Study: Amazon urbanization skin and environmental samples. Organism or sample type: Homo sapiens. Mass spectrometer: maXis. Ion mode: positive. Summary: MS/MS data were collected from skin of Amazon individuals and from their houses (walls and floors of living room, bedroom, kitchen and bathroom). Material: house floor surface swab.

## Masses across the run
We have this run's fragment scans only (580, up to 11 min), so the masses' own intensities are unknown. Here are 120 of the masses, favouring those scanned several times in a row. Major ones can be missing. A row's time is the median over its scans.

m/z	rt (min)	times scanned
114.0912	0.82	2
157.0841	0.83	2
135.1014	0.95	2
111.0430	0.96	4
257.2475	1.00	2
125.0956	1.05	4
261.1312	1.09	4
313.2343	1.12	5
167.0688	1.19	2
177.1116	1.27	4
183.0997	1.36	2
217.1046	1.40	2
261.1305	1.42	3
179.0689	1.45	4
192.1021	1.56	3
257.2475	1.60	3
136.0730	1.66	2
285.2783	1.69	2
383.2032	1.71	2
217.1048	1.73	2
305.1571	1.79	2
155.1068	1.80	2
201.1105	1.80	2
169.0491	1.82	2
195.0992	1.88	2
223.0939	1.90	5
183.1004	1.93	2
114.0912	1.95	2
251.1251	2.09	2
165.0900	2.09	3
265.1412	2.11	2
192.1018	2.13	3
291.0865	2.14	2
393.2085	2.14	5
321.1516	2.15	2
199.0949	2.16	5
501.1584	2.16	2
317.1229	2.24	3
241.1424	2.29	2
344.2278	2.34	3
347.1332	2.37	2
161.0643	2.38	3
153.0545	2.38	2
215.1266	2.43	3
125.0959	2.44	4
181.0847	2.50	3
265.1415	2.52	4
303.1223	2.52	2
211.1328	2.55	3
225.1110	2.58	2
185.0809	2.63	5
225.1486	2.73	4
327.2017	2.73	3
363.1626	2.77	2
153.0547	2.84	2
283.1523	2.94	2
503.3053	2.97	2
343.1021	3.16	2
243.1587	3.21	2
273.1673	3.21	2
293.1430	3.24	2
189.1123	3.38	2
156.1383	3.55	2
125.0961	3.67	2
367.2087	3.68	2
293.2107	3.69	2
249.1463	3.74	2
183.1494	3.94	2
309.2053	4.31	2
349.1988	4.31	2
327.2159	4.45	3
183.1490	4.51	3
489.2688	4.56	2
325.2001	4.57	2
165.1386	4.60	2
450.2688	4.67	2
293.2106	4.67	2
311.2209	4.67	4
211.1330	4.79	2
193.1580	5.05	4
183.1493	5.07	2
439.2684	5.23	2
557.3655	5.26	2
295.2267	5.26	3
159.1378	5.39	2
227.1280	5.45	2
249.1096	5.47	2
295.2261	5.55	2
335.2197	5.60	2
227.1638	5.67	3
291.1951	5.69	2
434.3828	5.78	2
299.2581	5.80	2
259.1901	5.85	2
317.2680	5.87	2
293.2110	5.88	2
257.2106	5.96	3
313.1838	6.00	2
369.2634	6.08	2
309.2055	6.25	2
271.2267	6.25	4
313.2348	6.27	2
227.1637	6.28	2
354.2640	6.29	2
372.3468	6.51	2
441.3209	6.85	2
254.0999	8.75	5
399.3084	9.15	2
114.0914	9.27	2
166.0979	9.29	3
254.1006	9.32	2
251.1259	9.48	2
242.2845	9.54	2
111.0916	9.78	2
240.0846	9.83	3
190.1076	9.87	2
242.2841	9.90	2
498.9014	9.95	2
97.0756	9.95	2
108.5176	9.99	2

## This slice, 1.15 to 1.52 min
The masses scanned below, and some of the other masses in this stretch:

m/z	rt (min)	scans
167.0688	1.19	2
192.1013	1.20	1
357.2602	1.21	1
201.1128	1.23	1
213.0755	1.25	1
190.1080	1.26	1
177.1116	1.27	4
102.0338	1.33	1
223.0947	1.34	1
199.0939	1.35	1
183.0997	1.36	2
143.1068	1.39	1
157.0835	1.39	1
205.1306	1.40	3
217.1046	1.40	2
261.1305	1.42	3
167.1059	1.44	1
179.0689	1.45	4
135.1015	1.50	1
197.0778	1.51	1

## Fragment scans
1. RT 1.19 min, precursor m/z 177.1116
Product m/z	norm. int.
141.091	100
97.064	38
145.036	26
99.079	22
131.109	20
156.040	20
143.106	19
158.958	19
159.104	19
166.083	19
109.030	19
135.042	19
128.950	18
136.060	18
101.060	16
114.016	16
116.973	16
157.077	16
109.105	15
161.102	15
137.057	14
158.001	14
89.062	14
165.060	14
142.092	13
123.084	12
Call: Likely formula C8H16O4 ([M+H]+, ion C8H17O4+).

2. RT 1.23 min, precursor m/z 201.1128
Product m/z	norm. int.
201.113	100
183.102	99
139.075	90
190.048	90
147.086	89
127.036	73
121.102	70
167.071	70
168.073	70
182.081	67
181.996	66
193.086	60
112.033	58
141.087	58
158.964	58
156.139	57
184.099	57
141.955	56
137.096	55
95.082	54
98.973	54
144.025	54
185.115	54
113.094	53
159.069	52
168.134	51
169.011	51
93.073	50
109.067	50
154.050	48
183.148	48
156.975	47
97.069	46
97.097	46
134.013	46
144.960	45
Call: The ion is C10H17O4+. Much of the strong signal is not assigned to this ion.

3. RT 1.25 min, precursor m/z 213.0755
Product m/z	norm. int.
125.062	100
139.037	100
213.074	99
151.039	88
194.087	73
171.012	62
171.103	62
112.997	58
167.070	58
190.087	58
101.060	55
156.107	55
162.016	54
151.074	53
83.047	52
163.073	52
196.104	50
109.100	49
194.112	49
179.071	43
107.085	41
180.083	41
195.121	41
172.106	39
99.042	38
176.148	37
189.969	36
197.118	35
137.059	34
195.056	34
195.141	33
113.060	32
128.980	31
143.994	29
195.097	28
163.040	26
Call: Tentative composition C10H13O5+. Much of the strong signal is not assigned to this ion.

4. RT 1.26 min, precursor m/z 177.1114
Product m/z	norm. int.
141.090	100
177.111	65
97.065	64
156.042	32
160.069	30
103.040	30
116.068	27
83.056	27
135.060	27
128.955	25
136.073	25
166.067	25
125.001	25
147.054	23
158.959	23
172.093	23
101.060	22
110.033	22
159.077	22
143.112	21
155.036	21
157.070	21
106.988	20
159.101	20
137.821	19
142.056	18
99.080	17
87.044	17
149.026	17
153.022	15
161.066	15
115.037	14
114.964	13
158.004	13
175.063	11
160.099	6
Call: Tentative composition C8H17O4+. Much of the strong signal is not assigned to this ion.

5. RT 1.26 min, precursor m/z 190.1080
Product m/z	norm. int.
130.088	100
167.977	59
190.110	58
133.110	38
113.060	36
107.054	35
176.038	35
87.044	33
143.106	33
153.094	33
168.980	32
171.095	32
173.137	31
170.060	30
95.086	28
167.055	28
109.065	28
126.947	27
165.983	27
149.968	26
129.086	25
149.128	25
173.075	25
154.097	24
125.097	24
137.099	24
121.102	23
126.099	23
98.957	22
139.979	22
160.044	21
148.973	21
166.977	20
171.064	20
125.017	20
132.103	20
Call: Small ions: 132.103 C6H14NO2+, 125.097 C8H13O+, 121.102 C9H13+, 113.060 C6H9O2+, 87.044 C4H7O2+.

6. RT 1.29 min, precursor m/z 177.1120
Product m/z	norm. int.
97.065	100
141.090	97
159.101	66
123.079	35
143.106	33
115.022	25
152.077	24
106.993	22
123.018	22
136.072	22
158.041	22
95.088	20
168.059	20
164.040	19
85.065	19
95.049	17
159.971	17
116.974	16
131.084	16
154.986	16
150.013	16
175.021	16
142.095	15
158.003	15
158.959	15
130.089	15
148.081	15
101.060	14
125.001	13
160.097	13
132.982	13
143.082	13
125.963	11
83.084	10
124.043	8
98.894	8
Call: The ion is C8H17O4+.

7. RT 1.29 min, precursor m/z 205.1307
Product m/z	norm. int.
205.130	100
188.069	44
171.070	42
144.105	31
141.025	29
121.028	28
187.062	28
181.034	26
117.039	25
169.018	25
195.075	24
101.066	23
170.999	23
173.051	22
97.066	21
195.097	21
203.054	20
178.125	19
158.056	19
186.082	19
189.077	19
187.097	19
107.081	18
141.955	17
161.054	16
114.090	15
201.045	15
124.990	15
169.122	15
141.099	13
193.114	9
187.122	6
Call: Small ions: 107.081 C3H11N2O2+, 97.066 C6H9O+.

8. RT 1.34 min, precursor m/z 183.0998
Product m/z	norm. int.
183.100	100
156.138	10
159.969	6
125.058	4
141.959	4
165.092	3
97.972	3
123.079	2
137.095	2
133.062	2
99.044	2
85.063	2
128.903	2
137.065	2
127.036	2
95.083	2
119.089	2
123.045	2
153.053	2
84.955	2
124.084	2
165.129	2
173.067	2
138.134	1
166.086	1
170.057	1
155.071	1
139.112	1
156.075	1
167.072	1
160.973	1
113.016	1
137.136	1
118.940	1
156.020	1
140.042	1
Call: Tentative composition C6H11N6O+. A better scan would help confirm this.

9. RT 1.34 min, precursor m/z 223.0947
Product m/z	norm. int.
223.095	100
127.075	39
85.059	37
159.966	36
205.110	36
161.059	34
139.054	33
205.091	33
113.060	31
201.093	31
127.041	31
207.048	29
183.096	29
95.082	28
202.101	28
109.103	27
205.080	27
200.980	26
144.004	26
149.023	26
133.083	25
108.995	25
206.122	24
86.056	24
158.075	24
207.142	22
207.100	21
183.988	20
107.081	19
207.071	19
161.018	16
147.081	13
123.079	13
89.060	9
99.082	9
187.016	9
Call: Tentative composition C10H16NaO4+. Much of the strong signal is not assigned to this ion.

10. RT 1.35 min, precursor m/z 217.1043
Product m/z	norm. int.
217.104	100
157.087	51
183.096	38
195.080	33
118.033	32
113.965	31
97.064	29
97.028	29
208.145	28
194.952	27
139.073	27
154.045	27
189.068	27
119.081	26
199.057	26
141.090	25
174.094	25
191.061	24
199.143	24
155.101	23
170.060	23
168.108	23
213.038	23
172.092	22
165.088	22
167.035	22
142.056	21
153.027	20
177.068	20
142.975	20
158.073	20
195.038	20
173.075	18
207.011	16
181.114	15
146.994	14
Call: No annotation.

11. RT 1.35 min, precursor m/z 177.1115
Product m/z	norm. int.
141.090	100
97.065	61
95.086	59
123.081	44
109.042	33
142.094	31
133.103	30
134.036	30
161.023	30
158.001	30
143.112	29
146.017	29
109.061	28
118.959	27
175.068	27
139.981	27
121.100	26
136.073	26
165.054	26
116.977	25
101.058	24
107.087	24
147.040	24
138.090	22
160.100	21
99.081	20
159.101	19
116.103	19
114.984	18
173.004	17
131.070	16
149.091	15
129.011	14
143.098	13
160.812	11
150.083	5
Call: Tentative composition C8H17O4+. Much of the strong signal is not assigned to this ion.

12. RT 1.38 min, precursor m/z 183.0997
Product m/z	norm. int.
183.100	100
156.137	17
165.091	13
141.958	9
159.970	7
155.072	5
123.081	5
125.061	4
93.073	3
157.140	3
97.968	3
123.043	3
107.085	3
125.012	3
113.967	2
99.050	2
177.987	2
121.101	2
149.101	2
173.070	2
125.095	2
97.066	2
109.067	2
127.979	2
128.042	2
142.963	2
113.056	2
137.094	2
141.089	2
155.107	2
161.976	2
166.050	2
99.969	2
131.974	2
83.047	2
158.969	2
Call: Tentative composition C8H16NaO3+.

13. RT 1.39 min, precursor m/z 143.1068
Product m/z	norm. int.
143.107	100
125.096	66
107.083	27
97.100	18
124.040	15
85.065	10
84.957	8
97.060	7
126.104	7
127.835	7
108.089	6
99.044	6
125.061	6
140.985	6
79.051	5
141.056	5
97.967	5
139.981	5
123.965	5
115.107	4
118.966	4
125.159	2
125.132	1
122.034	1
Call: Likely formula C8H14O2 ([M+H]+, ion C8H15O2+). Likely class: Lactones.
Peaks: 143.107: C8H15O2+ (precursor); 125.096: C8H13O+ (H2O lost); 99.044: C5H7O2+ (C3H8 lost); 85.065: C5H9O+ (C3H6O lost)
Structure candidates for C8H14O2 [M+H]+, most likely first: CCCC1CCCC(=O)O1: 39%; 4,6-dimethyloxepan-2-one, CC1COC(=O)CC(C)C1: 14%; gamma-Octanolactone, CCCCC1CCC(=O)O1: 8%; something else: 39%

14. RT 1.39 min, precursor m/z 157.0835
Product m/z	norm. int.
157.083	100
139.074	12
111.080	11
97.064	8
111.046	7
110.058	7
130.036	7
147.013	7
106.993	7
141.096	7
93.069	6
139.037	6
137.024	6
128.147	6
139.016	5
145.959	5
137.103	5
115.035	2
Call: Tentative composition C6H14NaO3+. This ion alone may not settle the call.

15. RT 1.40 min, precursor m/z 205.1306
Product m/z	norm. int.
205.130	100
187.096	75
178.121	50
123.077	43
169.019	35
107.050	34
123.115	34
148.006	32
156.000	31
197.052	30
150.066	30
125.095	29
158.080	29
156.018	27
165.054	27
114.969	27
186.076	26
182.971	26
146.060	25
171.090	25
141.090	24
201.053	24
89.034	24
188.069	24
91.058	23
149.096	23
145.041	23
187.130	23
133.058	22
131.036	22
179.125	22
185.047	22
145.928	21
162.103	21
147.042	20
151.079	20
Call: Mass differences fit HCN to 178.121.

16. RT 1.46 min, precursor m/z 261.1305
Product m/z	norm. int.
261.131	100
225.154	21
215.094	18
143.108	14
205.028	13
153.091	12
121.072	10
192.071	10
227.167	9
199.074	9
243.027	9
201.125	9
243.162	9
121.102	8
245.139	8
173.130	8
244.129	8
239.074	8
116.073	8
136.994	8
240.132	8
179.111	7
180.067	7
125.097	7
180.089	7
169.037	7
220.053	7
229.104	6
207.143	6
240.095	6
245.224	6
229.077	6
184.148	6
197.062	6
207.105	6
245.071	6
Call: Mass differences fit CH4O to 229.104, HCl to 225.154. Small ions: 125.097 C8H13O+.

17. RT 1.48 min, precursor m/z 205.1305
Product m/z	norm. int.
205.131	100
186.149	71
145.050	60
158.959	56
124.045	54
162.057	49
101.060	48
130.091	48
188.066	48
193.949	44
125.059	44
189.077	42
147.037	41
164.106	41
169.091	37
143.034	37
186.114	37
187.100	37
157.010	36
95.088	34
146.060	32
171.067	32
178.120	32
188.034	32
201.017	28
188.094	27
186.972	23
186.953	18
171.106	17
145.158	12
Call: Mass differences fit HCN to 178.120.

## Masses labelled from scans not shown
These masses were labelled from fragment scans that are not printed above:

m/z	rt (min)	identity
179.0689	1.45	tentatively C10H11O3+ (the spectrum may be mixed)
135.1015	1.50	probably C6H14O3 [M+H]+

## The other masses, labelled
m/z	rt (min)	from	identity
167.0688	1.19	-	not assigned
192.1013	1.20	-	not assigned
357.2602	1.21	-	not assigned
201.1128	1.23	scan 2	probably C10H17O4+ (the spectrum may be mixed)
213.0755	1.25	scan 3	tentatively C10H13O5+ (the spectrum may be mixed)
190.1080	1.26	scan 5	not assigned
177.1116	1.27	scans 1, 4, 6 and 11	probably C8H16O4 [M+H]+
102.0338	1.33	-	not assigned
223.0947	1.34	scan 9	tentatively C10H16NaO4+ (the spectrum may be mixed)
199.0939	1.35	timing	probably [M+Na]+ of the molecule that gives 177.1116 (C8H16O4)
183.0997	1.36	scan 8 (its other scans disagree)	tentatively C6H11N6O+
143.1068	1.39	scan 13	probably C8H14O2 [M+H]+
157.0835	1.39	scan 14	tentatively C6H14NaO3+
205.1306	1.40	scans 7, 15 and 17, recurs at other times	not assigned (perhaps background, or a peak's tail)
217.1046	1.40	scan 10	not assigned
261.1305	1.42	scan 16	not assigned
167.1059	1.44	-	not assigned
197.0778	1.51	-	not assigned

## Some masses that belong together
- At 1.27 min, 2 masses probably come from one molecule, C8H16O4: 177.1116 [M+H]+ and 199.0939 [M+Na]+.